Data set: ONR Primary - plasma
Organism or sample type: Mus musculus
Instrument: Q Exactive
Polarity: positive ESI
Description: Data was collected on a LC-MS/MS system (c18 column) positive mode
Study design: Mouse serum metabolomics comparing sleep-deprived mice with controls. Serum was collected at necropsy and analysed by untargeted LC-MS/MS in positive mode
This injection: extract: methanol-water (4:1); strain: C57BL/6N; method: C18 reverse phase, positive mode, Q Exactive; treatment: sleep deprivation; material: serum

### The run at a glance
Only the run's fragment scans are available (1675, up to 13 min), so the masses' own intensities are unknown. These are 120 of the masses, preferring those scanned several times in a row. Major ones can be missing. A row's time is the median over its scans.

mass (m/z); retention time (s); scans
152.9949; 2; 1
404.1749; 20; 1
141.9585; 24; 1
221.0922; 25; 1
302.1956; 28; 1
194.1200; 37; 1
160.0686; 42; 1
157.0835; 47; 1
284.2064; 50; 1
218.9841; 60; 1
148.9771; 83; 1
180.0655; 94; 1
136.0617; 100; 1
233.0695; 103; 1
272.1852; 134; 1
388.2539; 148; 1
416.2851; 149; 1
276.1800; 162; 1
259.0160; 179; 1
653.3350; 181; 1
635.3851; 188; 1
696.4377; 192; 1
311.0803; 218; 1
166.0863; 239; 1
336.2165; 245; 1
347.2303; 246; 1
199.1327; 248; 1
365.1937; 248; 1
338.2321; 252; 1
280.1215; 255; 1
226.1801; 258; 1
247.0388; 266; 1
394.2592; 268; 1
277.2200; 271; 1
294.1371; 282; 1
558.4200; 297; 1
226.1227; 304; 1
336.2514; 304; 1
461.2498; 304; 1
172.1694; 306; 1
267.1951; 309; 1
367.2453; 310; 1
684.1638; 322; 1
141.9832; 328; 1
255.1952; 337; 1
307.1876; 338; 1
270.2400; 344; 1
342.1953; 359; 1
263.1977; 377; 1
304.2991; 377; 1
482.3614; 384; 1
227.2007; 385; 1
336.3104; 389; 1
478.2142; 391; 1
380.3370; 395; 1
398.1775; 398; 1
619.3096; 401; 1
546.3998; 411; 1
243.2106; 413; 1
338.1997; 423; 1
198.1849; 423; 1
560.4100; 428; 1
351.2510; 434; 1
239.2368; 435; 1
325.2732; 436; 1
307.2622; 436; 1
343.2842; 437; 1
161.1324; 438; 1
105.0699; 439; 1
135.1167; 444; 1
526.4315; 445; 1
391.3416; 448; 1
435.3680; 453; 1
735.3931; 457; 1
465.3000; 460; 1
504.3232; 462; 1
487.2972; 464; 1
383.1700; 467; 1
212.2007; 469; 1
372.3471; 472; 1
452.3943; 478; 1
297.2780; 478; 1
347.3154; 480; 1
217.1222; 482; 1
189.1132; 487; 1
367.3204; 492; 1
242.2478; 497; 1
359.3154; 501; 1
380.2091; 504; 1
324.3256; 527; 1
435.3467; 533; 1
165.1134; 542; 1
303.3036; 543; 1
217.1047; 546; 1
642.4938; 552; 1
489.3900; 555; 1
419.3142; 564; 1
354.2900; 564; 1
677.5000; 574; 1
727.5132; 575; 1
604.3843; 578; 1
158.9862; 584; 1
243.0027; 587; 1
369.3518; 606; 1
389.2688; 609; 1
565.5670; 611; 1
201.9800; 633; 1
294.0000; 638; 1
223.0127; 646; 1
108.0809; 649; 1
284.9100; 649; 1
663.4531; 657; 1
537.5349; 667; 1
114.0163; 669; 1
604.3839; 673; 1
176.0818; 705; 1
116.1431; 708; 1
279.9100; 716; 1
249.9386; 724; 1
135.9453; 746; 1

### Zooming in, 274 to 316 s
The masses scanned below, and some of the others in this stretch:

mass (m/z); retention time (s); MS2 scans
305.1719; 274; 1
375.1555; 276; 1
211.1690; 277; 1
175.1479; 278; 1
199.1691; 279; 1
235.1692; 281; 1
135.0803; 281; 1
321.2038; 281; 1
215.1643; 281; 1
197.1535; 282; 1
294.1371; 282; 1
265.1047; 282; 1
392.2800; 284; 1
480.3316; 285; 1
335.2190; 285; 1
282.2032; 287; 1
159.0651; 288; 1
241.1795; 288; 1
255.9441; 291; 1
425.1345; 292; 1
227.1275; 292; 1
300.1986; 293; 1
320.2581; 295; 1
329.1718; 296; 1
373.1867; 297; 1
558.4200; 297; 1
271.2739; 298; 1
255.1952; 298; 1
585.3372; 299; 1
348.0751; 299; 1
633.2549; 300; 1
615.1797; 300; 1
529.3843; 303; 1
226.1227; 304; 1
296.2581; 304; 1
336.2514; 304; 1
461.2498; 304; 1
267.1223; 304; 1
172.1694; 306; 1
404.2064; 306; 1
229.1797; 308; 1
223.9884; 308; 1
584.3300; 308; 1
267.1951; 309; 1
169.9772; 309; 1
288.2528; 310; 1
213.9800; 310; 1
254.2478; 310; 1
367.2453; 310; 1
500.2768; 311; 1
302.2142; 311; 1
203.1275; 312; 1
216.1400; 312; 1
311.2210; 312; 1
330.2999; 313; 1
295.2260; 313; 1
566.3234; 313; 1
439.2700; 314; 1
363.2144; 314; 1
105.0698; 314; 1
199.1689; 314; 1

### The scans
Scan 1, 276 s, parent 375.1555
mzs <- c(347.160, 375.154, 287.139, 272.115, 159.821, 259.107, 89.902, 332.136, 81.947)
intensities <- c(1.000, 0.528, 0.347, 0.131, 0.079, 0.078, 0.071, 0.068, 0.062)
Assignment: Likely formula C19H22N2O6 ([M+H]+, ion C19H23N2O6+). (p = 0.85).
Peak assignments: m/z 259.107 C14H15N2O3+; m/z 272.115 C15H16N2O3+•; m/z 287.139 C16H19N2O3+ (C3H4O3 lost); m/z 347.160 C18H23N2O5+ (CO lost); m/z 375.154 C19H23N2O6+ precursor
Candidates for C19H22N2O6 [M+H]+, with the chance of each: 0.27 Cc1c(C=O)[nH]c(Cc2[nH]c(C=O)c(C)c2CCC(=O)O)c1CCC(=O)O; 0.04 COC(=O)CCc1c(C=O)[nH]c(C=C2NC(=O)C(CCC(=O)O)=C2C)c1C (in silico); 0.03 COC(=O)CCc1c(C=C2NC(=O)C(C)=C2CCC(=O)O)[nH]c(C=O)c1C (in silico); 0.66 other

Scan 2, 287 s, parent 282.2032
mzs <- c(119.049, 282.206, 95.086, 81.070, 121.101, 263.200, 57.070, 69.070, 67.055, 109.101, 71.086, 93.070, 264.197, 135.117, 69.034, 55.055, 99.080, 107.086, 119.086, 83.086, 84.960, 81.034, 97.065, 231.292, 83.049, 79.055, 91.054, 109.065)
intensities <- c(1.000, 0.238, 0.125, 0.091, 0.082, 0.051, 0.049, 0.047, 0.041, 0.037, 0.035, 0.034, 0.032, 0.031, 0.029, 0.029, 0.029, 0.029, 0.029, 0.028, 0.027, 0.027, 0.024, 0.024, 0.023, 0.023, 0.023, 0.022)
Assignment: Ion formula probably C16H28NO3+. (p = 0.79).
Peak assignments: m/z 57.070 C4H9+; m/z 67.055 C5H7+; m/z 69.070 C5H9+; m/z 81.070 C6H9+; m/z 95.086 C7H11+; m/z 119.049 C8H7O+; m/z 121.101 C9H13+; m/z 282.206 C16H28NO3+ precursor

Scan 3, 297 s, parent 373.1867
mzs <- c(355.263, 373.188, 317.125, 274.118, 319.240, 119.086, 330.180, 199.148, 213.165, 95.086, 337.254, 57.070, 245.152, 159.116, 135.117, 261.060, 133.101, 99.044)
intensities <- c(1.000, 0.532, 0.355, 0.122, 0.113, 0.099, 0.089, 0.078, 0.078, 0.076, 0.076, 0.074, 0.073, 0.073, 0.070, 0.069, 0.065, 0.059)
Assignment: Neutral losses: C4H8 to 317.125. By mass alone: 159.116 C12H15+, 135.117 C10H15+, 133.101 C10H13+, 119.086 C9H11+, 99.044 C5H7O2+, 95.086 C7H11+, 57.070 C4H9+.

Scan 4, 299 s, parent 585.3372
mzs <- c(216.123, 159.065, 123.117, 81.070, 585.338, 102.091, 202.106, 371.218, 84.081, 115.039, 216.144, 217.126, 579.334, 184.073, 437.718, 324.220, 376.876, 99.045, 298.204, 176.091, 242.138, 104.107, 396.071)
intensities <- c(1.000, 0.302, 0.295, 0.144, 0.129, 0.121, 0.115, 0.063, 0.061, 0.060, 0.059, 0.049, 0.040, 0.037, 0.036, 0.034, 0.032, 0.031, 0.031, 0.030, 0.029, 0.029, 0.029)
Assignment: Ion formula probably C29H49N2O10+. (p = 0.58).
Peak assignments: m/z 81.070 C6H9+; m/z 84.081 C5H10N+; m/z 102.091 C5H12NO+; m/z 115.039 C5H7O3+; m/z 123.117 C9H15+; m/z 159.065 C7H11O4+; m/z 216.123 C10H18NO4+; m/z 371.218 C18H31N2O6+; m/z 585.338 C29H49N2O10+ precursor

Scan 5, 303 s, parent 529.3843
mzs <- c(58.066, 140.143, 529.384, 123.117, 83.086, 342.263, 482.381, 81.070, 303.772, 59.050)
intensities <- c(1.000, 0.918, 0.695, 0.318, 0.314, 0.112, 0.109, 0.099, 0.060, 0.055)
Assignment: Likely formula C28H52N2O7 ([M+H]+, ion C28H53N2O7+). (p = 0.86).
Peak assignments: m/z 58.066 C3H8N+; m/z 59.050 C3H7O+; m/z 81.070 C6H9+; m/z 83.086 C6H11+; m/z 123.117 C9H15+; m/z 140.143 C9H18N+; m/z 342.263 C19H36NO4+; m/z 529.384 C28H53N2O7+ precursor

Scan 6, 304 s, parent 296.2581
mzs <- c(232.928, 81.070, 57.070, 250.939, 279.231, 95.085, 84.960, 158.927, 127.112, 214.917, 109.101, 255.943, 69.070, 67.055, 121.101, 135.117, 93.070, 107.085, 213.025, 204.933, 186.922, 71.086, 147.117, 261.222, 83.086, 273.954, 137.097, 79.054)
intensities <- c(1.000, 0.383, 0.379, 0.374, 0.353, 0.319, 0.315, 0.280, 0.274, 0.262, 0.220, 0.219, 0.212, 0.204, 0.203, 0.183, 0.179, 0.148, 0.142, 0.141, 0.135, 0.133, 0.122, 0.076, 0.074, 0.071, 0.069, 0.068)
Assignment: The ion is C18H34NO2+. (p = 0.94).
Peak assignments: m/z 57.070 C4H9+; m/z 67.055 C5H7+; m/z 69.070 C5H9+; m/z 71.086 C5H11+; m/z 79.054 C6H7+; m/z 81.070 C6H9+; m/z 83.086 C6H11+; m/z 93.070 C7H9+; m/z 95.085 C7H11+; m/z 107.085 C8H11+; m/z 109.101 C8H13+; m/z 121.101 C9H13+; m/z 127.112 C8H15O+; m/z 135.117 C10H15+; m/z 137.097 C9H13O+; m/z 147.117 C11H15+; m/z 261.222 C18H29O+ (H2O + NH3 lost); m/z 279.231 C18H31O2+ (NH3 lost)

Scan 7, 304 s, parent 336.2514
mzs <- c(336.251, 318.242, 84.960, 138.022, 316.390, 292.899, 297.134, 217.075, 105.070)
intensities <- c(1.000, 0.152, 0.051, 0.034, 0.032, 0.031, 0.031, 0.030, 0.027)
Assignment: Ion formula probably C18H35NNaO3+. A better scan would help confirm this.

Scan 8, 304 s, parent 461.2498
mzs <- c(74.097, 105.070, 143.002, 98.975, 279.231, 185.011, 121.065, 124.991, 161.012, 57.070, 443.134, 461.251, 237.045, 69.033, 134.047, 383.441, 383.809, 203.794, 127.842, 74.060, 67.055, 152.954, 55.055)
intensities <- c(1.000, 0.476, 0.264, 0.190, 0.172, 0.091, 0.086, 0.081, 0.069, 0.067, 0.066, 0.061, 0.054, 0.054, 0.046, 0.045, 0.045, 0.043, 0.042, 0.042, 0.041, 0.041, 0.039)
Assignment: By mass alone: 121.065 C8H9O+, 105.070 C8H9+, 74.097 C4H12N+, 69.033 C4H5O+, 57.070 C4H9+.

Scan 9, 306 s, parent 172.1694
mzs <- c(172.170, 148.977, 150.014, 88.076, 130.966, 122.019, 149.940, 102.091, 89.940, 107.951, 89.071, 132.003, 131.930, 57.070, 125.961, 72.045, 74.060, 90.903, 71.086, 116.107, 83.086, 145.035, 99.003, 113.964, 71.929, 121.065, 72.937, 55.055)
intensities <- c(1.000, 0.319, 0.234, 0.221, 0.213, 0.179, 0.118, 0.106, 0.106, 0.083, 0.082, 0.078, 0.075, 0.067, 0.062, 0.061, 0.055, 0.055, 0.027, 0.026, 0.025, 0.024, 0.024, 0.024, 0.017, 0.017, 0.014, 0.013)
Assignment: Likely formula C10H21NO ([M+H]+, ion C10H22NO+).

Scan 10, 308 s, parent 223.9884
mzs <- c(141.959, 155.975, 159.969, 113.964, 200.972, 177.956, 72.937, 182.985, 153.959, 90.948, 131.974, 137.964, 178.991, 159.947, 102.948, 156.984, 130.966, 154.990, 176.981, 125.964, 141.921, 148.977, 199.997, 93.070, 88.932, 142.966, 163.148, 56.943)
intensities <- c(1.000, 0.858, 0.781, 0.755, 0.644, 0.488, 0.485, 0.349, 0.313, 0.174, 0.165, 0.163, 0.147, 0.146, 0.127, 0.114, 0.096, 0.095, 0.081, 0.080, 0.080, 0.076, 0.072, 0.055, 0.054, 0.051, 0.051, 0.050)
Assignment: Reads as inorganic or metal-containing ion. (p = 0.80)

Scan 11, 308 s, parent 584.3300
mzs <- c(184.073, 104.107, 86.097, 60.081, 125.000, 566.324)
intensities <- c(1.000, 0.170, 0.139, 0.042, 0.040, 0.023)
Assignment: By mass alone: 104.107 C5H14NO+, 86.097 C5H12N+. Formula candidates: C30H47N3NaO7+ 0.10.

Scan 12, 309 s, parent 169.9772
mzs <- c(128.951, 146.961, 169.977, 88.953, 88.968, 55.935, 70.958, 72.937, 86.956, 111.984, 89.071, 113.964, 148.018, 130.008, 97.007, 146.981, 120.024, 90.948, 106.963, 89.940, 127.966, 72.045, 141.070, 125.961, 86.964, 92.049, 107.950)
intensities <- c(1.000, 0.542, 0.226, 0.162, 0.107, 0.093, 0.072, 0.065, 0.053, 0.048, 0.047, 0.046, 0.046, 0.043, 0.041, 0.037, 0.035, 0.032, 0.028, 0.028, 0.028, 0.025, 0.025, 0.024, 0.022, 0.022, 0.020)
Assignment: Reads as inorganic or metal-containing ion. (p = 0.80)

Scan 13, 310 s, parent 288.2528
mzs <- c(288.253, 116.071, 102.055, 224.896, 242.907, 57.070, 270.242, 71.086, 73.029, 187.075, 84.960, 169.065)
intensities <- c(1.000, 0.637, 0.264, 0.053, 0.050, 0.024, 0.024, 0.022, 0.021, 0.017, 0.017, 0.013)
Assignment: [M+H]+ of C16H33NO3; probably 2-(dodecylamino)-3-hydroxybutanoic acid, CCCCCCCCCCCCNC(C(=O)O)C(C)O or a near isomer. (p = 0.77).
Peak assignments: m/z 102.055 C4H8NO2+; m/z 116.071 C5H10NO2+; m/z 288.253 C16H34NO3+ precursor
Candidates for C16H33NO3 [M+H]+, with the chance of each: 0.34 2-(dodecylamino)-3-hydroxybutanoic acid, CCCCCCCCCCCCNC(C(=O)O)C(C)O; 0.06 3-[2-hydroxydodecyl(methyl)amino]propanoic acid, CCCCCCCCCCC(O)CN(C)CCC(=O)O; 0.60 other

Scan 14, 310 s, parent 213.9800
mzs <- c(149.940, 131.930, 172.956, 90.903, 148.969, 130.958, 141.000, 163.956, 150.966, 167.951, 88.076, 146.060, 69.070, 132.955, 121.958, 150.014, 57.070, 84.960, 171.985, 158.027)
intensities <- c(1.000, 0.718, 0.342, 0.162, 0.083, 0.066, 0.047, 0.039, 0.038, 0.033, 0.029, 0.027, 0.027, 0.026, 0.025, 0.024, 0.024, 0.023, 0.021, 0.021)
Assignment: Reads as inorganic or metal-containing ion. (p = 0.80)

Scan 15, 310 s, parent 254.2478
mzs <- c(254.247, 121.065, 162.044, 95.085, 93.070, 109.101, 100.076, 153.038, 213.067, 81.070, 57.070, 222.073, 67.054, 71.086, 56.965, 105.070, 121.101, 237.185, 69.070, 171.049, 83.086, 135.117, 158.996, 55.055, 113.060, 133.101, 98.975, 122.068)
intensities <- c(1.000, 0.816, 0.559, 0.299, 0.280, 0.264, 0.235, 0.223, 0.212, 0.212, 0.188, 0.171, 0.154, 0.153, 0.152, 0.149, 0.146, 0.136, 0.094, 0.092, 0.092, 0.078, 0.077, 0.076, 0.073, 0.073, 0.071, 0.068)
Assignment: The ion is C16H32NO+. A better scan would help confirm this.

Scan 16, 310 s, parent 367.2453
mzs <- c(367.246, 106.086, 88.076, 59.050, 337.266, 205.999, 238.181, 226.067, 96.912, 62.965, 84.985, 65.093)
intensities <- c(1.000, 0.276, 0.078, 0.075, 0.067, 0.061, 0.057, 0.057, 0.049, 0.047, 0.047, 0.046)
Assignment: By mass alone: 106.086 C4H12NO2+, 88.076 C4H10NO+, 59.050 C3H7O+.

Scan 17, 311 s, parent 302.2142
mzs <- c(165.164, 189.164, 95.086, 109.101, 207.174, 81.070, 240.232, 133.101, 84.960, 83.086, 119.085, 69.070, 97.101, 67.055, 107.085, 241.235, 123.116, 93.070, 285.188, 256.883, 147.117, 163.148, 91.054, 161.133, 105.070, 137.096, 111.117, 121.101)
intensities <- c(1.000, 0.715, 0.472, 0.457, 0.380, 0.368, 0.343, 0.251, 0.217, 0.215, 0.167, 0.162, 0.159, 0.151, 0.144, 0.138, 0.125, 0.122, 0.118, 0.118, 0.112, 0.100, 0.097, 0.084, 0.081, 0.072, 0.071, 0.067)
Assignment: Ion formula probably C16H32NO2S+. (p = 0.81).
Peak assignments: m/z 67.055 C5H7+; m/z 69.070 C5H9+; m/z 81.070 C6H9+; m/z 83.086 C6H11+; m/z 91.054 C7H7+; m/z 93.070 C7H9+; m/z 95.086 C7H11+; m/z 97.101 C7H13+; m/z 105.070 C8H9+; m/z 107.085 C8H11+; m/z 109.101 C8H13+; m/z 111.117 C8H15+; m/z 119.085 C9H11+; m/z 121.101 C9H13+; m/z 123.116 C9H15+; m/z 133.101 C10H13+; m/z 137.096 C9H13O+; m/z 147.117 C11H15+; m/z 161.133 C12H17+; m/z 163.148 C12H19+; m/z 165.164 C12H21+; m/z 189.164 C14H21+; m/z 207.174 C14H23O+; m/z 240.232 C15H30NO+ (CH2OS lost); m/z 285.188 C16H29O2S+ (NH3 lost)

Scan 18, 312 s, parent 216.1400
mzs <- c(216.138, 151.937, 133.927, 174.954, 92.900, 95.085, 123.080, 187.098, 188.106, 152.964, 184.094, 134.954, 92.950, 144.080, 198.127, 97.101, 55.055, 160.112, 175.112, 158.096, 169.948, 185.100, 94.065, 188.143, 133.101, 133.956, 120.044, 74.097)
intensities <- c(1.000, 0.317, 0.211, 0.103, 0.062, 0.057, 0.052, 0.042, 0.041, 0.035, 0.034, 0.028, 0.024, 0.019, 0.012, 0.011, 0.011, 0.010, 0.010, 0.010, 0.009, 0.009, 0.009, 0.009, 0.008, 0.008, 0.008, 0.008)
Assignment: By mass alone: 123.080 C8H11O+, 95.085 C7H11+.

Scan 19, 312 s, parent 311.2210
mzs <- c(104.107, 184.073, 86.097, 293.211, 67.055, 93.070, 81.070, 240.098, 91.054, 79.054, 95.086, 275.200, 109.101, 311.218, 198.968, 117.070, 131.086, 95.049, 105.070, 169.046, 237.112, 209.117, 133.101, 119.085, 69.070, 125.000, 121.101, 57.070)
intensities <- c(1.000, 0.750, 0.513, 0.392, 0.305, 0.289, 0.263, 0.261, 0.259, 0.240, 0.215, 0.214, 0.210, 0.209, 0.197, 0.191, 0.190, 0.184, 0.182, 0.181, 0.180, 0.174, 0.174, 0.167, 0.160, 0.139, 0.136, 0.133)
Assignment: Neutral losses: H2O to 293.211, 2 H2O to 275.200. By mass alone: 133.101 C10H13+, 121.101 C9H13+, 119.085 C9H11+, 109.101 C8H13+, 105.070 C8H9+, 104.107 C5H14NO+, 95.086 C7H11+, 95.049 C6H7O+, 93.070 C7H9+, 91.054 C7H7+, 86.097 C5H12N+, 81.070 C6H9+, 79.054 C6H7+, 69.070 C5H9+, 67.055 C5H7+, 57.070 C4H9+.

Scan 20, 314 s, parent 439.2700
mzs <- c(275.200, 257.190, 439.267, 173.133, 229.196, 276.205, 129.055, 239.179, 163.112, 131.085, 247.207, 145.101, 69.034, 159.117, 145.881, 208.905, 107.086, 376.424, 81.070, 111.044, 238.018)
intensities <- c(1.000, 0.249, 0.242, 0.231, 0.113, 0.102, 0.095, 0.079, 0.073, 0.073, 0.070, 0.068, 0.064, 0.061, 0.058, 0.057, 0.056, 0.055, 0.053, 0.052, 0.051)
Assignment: Ion formula probably C24H39O7+. (p = 0.78).
Peak assignments: m/z 69.034 C4H5O+; m/z 81.070 C6H9+; m/z 107.086 C8H11+; m/z 111.044 C6H7O2+; m/z 129.055 C6H9O3+; m/z 131.085 C10H11+; m/z 145.101 C11H13+; m/z 159.117 C12H15+; m/z 163.112 C11H15O+; m/z 173.133 C13H17+; m/z 229.196 C17H25+; m/z 239.179 C18H23+; m/z 257.190 C18H25O+; m/z 275.200 C18H27O2+; m/z 439.267 C24H39O7+ precursor

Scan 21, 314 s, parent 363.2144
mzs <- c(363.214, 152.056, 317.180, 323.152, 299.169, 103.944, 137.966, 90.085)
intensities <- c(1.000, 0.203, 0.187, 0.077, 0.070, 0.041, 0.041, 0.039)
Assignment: Ion formula probably C19H32NaO5+. This ion alone may not settle the call.

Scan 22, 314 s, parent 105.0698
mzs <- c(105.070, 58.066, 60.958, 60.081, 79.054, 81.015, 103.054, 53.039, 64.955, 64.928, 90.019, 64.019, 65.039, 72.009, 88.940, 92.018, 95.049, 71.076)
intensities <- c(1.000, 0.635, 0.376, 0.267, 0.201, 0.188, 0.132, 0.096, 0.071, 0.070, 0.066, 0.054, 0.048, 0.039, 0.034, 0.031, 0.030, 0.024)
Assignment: Ion formula probably C8H9+.

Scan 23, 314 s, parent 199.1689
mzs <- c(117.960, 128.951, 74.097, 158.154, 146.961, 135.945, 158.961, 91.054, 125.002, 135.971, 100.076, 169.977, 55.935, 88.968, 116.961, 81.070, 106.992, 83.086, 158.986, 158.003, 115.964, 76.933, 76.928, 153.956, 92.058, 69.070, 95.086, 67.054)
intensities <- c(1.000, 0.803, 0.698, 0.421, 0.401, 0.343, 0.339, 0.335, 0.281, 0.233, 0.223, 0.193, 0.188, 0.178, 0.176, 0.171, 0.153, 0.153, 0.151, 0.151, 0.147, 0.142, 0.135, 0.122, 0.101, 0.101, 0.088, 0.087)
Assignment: Likely formula C12H22O2 ([M+H]+, ion C12H23O2+). Some main peaks are unassigned, so the spectrum may be mixed.

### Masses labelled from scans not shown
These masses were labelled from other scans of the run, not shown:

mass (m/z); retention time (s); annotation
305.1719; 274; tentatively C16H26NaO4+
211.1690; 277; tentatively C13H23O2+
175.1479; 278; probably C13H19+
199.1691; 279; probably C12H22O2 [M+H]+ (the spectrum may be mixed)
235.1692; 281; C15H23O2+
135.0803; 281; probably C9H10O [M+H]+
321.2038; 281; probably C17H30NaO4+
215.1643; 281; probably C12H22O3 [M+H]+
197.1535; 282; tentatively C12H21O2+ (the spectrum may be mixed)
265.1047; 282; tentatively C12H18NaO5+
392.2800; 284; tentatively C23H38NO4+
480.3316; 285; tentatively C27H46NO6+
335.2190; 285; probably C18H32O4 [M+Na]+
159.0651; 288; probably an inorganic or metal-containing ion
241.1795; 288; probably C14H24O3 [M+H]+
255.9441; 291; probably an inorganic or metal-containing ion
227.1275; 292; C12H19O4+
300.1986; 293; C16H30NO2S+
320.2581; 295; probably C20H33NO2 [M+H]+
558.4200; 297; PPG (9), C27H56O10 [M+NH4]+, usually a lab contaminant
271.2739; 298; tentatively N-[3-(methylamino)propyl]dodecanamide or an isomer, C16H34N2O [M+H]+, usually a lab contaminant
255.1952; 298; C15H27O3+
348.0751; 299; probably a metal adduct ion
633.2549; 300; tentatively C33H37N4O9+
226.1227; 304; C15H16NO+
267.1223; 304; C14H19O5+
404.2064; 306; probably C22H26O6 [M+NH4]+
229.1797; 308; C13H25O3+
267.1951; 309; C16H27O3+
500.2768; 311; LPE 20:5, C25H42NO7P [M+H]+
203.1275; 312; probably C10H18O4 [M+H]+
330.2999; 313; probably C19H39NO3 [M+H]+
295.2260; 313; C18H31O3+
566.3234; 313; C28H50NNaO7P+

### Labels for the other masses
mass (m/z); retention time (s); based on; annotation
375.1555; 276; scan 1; probably C19H22N2O6 [M+H]+
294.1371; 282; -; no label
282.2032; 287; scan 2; tentatively C16H28NO3+
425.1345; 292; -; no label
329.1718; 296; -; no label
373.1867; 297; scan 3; no label
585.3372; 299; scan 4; tentatively C29H49N2O10+
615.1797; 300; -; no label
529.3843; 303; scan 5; probably C28H52N2O7 [M+H]+
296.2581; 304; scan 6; C18H34NO2+
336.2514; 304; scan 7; tentatively C18H35NNaO3+
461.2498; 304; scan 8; no label
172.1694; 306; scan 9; probably C10H21NO [M+H]+
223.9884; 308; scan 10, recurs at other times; probably an inorganic or metal-containing ion (perhaps background, or a peak's tail)
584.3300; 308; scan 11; no label
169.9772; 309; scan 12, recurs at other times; probably an inorganic or metal-containing ion (perhaps background, or a peak's tail)
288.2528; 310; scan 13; likely 2-(dodecylamino)-3-hydroxybutanoic acid or an isomer, C16H33NO3 [M+H]+
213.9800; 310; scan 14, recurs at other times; probably an inorganic or metal-containing ion (perhaps background, or a peak's tail)
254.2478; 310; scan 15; probably C16H32NO+
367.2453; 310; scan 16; no label
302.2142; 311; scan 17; tentatively C16H32NO2S+
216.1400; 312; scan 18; no label
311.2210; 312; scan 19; no label
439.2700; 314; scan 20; tentatively C24H39O7+
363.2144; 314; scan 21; tentatively C19H32NaO5+
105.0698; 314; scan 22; tentatively C8H9+
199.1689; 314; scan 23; probably C12H22O2 [M+H]+ (the spectrum may be mixed)